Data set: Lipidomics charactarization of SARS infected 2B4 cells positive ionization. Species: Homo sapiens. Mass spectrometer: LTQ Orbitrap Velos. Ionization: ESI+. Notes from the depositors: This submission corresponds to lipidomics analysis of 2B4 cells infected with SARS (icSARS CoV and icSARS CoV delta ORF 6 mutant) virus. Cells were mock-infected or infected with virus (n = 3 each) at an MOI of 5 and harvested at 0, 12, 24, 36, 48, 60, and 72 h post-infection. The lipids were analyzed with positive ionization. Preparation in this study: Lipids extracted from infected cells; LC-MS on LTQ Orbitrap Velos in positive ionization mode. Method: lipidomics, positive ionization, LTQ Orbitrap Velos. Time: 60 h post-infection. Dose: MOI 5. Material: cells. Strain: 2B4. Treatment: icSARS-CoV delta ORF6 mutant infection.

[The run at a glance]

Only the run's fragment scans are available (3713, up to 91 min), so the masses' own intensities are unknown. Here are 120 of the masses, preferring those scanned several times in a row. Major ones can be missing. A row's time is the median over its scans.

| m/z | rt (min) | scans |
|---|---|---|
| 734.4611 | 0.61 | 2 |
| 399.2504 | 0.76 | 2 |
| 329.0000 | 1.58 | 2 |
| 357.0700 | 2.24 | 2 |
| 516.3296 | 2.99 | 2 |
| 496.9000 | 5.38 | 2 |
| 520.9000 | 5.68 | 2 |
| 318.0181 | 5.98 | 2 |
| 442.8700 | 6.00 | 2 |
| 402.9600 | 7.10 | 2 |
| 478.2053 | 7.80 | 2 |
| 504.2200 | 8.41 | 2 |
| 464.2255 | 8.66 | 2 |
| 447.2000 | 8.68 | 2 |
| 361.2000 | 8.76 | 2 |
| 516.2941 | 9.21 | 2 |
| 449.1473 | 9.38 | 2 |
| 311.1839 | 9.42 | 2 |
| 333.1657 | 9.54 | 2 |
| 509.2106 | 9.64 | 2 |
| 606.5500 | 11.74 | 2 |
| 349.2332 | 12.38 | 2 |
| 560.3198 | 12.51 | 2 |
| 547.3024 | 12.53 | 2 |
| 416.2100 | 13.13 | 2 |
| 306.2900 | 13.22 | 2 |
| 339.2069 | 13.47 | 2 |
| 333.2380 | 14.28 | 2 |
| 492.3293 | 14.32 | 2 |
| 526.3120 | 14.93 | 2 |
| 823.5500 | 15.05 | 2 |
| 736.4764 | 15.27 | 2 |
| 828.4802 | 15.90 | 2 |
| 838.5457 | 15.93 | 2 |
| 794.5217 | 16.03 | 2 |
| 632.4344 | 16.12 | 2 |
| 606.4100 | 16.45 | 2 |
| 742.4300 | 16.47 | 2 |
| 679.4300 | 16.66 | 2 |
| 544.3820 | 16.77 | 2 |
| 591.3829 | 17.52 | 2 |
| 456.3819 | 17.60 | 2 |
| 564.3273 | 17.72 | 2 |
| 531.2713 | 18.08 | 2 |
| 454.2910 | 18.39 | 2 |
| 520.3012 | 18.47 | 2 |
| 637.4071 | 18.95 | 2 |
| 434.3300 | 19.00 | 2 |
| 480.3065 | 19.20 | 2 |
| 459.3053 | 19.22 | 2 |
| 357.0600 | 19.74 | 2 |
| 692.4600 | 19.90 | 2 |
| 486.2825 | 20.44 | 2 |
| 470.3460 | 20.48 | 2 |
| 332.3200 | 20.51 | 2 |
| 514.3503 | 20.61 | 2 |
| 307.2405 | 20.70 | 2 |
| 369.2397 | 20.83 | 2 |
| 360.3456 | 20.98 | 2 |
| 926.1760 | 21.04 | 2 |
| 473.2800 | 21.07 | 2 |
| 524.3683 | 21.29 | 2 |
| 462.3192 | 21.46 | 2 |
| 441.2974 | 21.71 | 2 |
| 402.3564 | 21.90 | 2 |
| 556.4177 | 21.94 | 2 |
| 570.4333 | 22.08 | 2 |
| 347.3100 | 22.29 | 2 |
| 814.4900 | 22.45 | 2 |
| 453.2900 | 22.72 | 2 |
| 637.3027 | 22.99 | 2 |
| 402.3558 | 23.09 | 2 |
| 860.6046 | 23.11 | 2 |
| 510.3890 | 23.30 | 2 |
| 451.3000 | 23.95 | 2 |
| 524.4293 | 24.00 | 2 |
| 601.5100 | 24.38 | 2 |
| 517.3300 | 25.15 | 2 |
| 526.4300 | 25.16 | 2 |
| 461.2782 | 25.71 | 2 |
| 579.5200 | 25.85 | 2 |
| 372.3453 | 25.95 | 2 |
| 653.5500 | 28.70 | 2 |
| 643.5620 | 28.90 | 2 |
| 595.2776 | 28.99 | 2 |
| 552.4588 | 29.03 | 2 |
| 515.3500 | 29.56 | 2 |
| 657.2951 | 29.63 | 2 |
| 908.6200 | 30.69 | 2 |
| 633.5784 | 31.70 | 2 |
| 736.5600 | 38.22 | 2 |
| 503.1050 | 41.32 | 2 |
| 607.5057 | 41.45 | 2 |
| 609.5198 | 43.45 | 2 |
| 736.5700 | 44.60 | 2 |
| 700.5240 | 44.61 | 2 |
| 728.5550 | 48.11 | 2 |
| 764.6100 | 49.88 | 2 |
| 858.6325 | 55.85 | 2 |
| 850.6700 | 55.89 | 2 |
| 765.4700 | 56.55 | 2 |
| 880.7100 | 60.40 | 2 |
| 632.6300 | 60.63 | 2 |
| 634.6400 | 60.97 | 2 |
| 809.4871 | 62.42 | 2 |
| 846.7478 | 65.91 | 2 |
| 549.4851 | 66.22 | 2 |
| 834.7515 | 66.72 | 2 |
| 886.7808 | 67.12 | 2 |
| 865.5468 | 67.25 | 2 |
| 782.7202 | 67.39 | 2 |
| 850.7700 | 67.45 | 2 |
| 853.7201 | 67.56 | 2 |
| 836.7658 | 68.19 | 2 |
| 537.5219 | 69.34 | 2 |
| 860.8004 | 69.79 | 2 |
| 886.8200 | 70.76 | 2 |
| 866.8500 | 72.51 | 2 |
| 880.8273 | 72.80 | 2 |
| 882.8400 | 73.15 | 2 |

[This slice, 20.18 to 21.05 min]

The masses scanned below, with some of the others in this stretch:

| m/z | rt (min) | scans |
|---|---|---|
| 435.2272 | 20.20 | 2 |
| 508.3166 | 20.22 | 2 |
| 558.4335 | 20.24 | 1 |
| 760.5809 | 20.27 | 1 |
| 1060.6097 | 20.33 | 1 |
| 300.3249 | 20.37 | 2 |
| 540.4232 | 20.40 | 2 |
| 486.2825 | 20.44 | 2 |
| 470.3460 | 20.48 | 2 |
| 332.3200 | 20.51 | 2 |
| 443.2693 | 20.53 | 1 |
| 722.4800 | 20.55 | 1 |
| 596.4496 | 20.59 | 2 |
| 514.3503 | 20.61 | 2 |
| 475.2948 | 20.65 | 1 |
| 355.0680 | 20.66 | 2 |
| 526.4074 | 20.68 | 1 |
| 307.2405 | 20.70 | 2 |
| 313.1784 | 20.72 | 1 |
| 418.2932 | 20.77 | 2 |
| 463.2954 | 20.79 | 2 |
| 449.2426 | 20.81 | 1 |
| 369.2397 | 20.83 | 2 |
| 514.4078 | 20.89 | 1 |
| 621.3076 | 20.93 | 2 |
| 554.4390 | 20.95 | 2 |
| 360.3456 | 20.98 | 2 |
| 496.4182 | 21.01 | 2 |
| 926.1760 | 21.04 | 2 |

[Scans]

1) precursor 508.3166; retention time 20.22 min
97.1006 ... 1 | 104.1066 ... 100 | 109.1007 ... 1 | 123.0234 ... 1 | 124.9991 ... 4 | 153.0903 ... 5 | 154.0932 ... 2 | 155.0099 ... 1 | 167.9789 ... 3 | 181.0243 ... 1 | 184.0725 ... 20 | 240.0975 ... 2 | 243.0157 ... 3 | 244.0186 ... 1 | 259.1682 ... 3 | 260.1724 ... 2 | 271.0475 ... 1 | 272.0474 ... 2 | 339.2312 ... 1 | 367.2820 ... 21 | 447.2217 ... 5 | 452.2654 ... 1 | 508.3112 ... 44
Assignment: Tentative composition C28H47NO5P+. This ion alone may not settle the call. Confidence 0.58.
Peak assignments: 153.0903 C9H13O2+; 184.0725 C5H15NO4P+; 508.3112 C28H47NO5P+ (precursor)

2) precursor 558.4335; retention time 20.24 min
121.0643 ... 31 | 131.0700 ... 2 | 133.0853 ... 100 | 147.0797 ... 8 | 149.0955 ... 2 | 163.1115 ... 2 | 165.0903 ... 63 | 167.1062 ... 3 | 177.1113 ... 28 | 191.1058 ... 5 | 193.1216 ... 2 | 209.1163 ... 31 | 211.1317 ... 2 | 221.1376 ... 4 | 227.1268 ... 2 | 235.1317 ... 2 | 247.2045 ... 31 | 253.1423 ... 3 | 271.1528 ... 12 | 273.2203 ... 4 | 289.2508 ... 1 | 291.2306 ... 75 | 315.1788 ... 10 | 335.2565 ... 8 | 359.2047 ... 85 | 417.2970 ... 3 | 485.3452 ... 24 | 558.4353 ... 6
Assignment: C31H60NO7+; most likely C31H56O7 as [M+NH4]+. No structure assigned. Confidence 0.94.
Peak assignments: 121.0643 C8H9O+; 147.0797 C10H11O+; 165.0903 C10H13O2+; 191.1058 C12H15O2+; 209.1163 C12H17O3+; 247.2045 C17H27O+; 271.1528 C14H23O5+; 273.2203 C19H29O+; 291.2306 C19H31O2+; 315.1788 C16H27O6+; 359.2047 C18H31O7+ loss of C13H29N; 485.3452 C27H49O7+ loss of C4H11N; 558.4353 C31H60NO7+ (precursor)

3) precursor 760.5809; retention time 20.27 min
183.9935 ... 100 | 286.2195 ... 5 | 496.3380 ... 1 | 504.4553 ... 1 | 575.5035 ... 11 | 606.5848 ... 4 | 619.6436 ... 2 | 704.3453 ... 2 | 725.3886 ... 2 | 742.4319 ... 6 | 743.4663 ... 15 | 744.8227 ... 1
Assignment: Composition C42H83NO8P+; not identified further. Confidence 0.94. Class: Glycerophospholipids.

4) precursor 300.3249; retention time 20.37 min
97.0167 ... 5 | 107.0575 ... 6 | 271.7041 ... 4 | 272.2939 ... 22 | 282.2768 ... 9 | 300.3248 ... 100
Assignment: Tentative composition C19H42NO+.

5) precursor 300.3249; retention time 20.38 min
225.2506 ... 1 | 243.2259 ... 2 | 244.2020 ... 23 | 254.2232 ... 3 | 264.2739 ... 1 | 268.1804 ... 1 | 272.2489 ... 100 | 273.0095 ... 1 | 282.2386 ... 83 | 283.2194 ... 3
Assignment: Composition C19H42NO+; not identified further. This scan alone may not settle the call. Some main peaks are unassigned, so the spectrum may be mixed.

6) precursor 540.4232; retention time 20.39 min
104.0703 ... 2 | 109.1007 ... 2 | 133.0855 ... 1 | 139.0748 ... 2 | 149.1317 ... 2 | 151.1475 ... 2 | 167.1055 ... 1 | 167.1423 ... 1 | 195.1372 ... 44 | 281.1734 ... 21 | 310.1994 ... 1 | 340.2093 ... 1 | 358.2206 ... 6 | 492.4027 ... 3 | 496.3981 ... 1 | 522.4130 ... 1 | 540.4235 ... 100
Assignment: Tentative composition C31H58NO6+. Confidence 0.67.
Peak assignments: 109.1007 C8H13+; 151.1475 C11H19+; 195.1372 C12H19O2+; 281.1734 C16H25O4+; 358.2206 C18H32NO6+ loss of C13H26; 492.4027 C30H54NO4+ loss of CH4O2; 540.4235 C31H58NO6+ (precursor)

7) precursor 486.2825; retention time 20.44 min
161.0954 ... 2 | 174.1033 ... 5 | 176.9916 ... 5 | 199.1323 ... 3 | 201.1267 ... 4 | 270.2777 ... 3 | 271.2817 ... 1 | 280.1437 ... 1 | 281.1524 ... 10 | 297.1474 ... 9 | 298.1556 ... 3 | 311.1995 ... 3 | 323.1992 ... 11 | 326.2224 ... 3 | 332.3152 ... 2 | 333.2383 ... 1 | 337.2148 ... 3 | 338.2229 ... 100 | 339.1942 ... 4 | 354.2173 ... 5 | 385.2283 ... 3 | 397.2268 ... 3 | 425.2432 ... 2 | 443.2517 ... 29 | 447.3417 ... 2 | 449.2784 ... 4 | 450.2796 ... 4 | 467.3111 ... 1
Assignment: Tentative composition C28H40NO6+. This scan alone may not settle the call. Confidence 0.74.
Peak assignments: 281.1524 C19H21O2+; 297.1474 C19H21O3+ loss of C9H19NO3; 323.1992 C22H27O2+ loss of C6H13NO4; 338.2229 C23H30O2+•

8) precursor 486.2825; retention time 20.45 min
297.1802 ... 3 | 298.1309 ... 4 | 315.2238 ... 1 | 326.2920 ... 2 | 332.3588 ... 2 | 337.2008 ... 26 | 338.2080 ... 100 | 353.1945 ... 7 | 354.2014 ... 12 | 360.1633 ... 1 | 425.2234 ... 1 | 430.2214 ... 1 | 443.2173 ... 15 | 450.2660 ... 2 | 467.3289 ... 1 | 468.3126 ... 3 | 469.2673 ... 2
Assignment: Tentative composition C28H40NO6+. This scan alone may not settle the call. Confidence 0.75.
Peak assignments: 337.2008 C19H29O5+ loss of C9H11NO; 338.2080 C19H30O5+•; 353.1945 C19H29O6+ loss of C9H11N; 354.2014 C19H30O6+•

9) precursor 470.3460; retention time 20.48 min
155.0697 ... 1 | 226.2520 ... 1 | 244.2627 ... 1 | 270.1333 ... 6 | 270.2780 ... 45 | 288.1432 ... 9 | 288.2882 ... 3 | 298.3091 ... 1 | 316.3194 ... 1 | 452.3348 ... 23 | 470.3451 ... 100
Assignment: Tentative composition C26H48NO6+. This scan alone may not settle the call. Confidence 0.70.
Peak assignments: 270.1333 C13H20NO5+; 270.2780 C17H36NO+; 288.1432 C13H22NO6+ loss of C13H26; 288.2882 C17H38NO2+ loss of C9H10O4; 452.3348 C26H46NO5+ loss of H2O; 470.3451 C26H48NO6+ (precursor)

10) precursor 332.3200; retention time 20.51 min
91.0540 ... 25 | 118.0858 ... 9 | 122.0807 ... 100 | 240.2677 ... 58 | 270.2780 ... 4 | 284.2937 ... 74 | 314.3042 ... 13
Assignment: Fragments with one fitting formula: 122.0807 C4H12NO3+, 118.0858 C5H12NO2+, 91.0540 C7H7+. Possible markers: 91.0540 (benzyl or tropylium).

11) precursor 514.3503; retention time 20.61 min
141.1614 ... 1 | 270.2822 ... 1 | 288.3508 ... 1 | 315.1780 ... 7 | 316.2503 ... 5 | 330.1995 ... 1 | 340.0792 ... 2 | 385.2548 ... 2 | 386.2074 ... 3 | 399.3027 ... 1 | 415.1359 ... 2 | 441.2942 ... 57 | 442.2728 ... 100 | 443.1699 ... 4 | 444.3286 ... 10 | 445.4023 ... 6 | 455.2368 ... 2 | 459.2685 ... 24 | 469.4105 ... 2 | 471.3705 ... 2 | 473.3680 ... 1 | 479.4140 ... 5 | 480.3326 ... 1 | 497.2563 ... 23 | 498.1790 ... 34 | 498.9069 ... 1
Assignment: Tentative composition C31H48NO5+. This scan alone may not settle the call. Some main peaks are unassigned, so the spectrum may be mixed.

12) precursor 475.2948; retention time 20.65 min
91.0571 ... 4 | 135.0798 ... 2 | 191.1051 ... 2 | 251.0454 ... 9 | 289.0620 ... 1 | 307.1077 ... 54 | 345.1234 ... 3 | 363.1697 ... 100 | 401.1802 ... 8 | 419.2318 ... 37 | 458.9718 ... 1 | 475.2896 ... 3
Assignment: C28H44O4P+; most likely C28H43O4P as [M+H]+. No structure assigned. Confidence 0.99. Class: Organic phosphoric acids and derivatives.
Peak assignments: 251.0454 C12H12O4P+; 307.1077 C16H20O4P+ loss of C12H24; 363.1697 C20H28O4P+ loss of C8H16; 419.2318 C24H36O4P+ loss of C4H8; 475.2896 C28H44O4P+ (precursor)
Candidates for C28H43O4P [M+H]+, with the chance of each: 35% bis(2,4-ditert-butylphenyl) hydrogen phosphate, CC(C)(C)c1ccc(OP(=O)(O)Oc2ccc(C(C)(C)C)cc2C(C)(C)C)c(C(C)(C)C)c1; 65% none of these

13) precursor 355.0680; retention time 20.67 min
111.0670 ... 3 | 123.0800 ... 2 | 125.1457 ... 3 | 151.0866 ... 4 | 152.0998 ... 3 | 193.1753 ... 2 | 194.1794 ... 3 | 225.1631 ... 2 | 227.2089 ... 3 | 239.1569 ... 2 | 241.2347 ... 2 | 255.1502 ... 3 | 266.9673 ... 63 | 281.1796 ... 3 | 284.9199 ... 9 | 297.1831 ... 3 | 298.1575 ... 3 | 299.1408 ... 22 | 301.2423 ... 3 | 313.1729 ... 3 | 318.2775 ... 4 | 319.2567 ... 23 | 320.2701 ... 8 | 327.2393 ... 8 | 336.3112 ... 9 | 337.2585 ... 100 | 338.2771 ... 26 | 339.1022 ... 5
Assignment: Reads as siloxane background ion. This scan alone may not settle the call. Confidence 0.93.

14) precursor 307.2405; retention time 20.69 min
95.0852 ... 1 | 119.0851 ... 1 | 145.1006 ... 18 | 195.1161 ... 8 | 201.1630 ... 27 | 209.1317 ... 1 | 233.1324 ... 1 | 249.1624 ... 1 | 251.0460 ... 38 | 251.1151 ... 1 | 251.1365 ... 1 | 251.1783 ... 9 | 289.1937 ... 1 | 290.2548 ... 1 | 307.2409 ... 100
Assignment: Neutral losses: C4H8 to 251.1783. Fragments with one fitting formula: 145.1006 C11H13+.

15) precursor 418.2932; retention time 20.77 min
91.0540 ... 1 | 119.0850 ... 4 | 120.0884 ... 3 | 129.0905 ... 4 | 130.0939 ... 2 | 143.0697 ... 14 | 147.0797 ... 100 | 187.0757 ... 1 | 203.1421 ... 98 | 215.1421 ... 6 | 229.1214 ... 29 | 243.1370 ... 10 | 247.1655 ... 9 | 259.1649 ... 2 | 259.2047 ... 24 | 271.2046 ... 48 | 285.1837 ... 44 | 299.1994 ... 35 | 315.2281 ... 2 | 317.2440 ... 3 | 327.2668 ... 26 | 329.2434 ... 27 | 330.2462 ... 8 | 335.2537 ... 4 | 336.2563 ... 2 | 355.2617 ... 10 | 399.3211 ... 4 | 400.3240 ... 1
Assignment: Composition C25H40NO4+; not identified further. Confidence 0.93.
Peak assignments: 129.0905 C7H13O2+; 143.0697 C7H11O3+; 147.0797 C10H11O+; 203.1421 C14H19O+; 215.1421 C15H19O+; 229.1214 C15H17O2+ loss of C10H23NO2; 243.1370 C16H19O2+ loss of C9H21NO2; 259.2047 C18H27O+ loss of C7H13NO3; 271.2046 C19H27O+ loss of C6H13NO3; 285.1837 C19H25O2+ loss of C6H15NO2; 299.1994 C20H27O2+ loss of C5H13NO2; 327.2668 C23H35O+ loss of C2H5NO3; 355.2617 C24H35O2+ loss of CH5NO2

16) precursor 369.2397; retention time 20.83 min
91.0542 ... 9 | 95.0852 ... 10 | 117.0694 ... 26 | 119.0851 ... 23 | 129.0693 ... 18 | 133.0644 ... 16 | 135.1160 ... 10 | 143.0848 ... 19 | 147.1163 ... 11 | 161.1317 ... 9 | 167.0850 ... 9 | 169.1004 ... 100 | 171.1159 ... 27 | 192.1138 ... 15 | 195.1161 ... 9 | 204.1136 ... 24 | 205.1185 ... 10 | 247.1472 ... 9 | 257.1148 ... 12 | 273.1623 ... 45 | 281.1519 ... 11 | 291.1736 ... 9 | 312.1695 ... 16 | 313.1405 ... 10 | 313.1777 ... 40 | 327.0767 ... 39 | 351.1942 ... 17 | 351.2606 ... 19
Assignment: Neutral losses: C4H8 to 313.1777. Fragments with one fitting formula: 171.1159 C13H15+, 169.1004 C13H13+, 161.1317 C12H17+, 147.1163 C11H15+, 143.0848 C11H11+, 135.1160 C10H15+, 129.0693 C10H9+, 119.0851 C9H11+, 117.0694 C9H9+, 95.0852 C7H11+, 91.0542 C7H7+. Formula candidates: C24H33O3+, score 0.40.

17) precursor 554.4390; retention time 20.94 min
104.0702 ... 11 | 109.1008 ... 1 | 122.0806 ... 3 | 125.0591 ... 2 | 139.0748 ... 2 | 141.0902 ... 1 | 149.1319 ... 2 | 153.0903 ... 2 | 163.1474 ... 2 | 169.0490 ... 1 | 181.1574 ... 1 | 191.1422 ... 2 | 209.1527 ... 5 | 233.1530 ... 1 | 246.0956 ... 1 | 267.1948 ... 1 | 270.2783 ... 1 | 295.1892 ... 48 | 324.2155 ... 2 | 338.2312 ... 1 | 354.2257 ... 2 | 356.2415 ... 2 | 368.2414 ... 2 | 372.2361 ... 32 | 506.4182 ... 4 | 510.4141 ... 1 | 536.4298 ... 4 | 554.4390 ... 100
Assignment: Composition C32H60NO6+; not identified further. Confidence 0.92.
Peak assignments: 104.0702 C4H10NO2+; 122.0806 C4H12NO3+; 125.0591 C7H9O2+; 139.0748 C8H11O2+; 153.0903 C9H13O2+; 163.1474 C12H19+; 191.1422 C13H19O+; 209.1527 C13H21O2+; 295.1892 C17H27O4+; 356.2415 C19H34NO5+ loss of C13H26O; 368.2414 C20H34NO5+ loss of C12H26O; 372.2361 C19H34NO6+ loss of C13H26; 506.4182 C31H56NO4+ loss of CH4O2; 536.4298 C32H58NO5+ loss of H2O; 554.4390 C32H60NO6+ (precursor)

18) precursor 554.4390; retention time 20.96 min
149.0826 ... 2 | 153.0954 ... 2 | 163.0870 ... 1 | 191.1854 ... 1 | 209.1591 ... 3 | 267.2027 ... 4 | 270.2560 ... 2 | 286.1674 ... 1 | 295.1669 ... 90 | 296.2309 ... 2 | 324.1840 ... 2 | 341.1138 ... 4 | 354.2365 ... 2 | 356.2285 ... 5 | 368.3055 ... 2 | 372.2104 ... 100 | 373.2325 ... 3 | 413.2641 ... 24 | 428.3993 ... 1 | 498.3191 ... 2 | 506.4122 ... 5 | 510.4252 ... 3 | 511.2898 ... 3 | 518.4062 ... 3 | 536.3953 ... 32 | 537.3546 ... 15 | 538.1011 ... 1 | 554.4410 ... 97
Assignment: Composition C32H60NO6+; not identified further. This scan alone may not settle the call.

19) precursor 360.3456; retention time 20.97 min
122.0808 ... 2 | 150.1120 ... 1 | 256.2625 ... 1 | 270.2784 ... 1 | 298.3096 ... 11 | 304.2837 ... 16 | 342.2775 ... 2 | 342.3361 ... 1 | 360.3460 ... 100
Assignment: Composition C21H46NO3+; not identified further. Confidence 0.92.
Peak assignments: 122.0808 C4H12NO3+; 256.2625 C16H34NO+ loss of C5H12O2; 270.2784 C17H36NO+ loss of C4H10O2; 298.3096 C19H40NO+ loss of C2H6O2; 304.2837 C17H38NO3+ loss of C4H8; 342.3361 C21H44NO2+ loss of H2O; 360.3460 C21H46NO3+ (precursor)
Candidates for C21H45NO3 [M+H]+, with the chance of each: 12% CCCCCCCCCCCCCCCCC[N+]([O-])(CCO)CCO (in silico); 88% none of these

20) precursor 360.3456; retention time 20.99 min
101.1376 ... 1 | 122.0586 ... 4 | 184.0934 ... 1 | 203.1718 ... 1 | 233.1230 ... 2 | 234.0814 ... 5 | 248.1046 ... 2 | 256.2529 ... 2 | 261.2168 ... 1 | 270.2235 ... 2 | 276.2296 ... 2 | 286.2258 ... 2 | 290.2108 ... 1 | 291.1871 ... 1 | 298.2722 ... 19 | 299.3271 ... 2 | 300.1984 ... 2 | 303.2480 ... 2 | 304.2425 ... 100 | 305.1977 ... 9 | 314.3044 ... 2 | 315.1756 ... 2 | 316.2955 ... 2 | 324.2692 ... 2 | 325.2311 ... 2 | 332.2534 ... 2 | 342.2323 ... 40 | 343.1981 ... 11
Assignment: Tentative composition C21H46NO3+. This scan alone may not settle the call. Some main peaks are unassigned, so the spectrum may be mixed.

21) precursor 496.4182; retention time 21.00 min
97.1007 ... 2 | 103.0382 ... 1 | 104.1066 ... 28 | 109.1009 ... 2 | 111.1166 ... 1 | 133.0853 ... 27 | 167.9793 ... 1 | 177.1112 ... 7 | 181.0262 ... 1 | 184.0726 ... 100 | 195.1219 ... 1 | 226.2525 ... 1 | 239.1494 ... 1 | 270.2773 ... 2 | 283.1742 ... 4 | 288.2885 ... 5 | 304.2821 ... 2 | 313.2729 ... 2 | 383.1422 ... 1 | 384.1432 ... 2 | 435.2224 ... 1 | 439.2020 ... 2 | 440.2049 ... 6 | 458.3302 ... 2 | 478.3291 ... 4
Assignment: Fragments with one fitting formula: 133.0853 C6H13O3+, 104.1066 C5H14NO+. Possible markers: 133.0853 (polyethylene glycol unit), 104.1066 (choline).

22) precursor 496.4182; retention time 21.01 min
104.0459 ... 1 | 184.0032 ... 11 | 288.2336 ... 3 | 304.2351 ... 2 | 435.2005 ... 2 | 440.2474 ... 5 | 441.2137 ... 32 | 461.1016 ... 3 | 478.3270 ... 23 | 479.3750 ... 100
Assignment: Tentative composition C26H58NO7+. This scan alone may not settle the call. Some main peaks are unassigned, so the spectrum may be mixed.

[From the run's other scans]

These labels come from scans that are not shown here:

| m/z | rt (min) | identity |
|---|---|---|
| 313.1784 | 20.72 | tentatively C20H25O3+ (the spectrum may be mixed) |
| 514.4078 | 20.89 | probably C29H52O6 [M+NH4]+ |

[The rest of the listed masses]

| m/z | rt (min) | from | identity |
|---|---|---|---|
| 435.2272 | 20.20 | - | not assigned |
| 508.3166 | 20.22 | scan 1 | tentatively C28H47NO5P+ |
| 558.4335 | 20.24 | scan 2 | probably C31H56O7 [M+NH4]+ |
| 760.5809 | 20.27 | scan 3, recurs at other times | C42H83NO8P+ (perhaps background, or a peak's tail) |
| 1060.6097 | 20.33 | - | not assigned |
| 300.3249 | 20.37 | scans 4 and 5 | tentatively C19H42NO+ |
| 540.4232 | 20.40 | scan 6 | tentatively C31H58NO6+ |
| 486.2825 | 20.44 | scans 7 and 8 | tentatively C28H40NO6+ |
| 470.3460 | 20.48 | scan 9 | tentatively C26H48NO6+ |
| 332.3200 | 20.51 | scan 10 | not assigned |
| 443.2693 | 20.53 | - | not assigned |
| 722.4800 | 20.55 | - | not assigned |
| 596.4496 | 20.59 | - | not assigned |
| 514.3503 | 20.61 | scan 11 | tentatively C31H48NO5+ (the spectrum may be mixed) |
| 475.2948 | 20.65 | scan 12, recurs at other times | probably C28H43O4P [M+H]+ (perhaps background, or a peak's tail) |
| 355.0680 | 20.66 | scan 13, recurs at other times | probably a siloxane background ion (perhaps background, or a peak's tail) |
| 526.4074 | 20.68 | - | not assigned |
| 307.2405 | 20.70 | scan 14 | not assigned |
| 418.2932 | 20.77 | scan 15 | C25H40NO4+ |
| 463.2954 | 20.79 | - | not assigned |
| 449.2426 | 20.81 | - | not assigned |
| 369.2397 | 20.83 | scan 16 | not assigned |
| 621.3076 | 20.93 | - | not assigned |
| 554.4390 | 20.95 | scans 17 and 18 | C32H60NO6+ |
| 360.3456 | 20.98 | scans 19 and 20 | C21H46NO3+ |
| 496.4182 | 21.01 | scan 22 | tentatively C26H58NO7+ (the spectrum may be mixed) |
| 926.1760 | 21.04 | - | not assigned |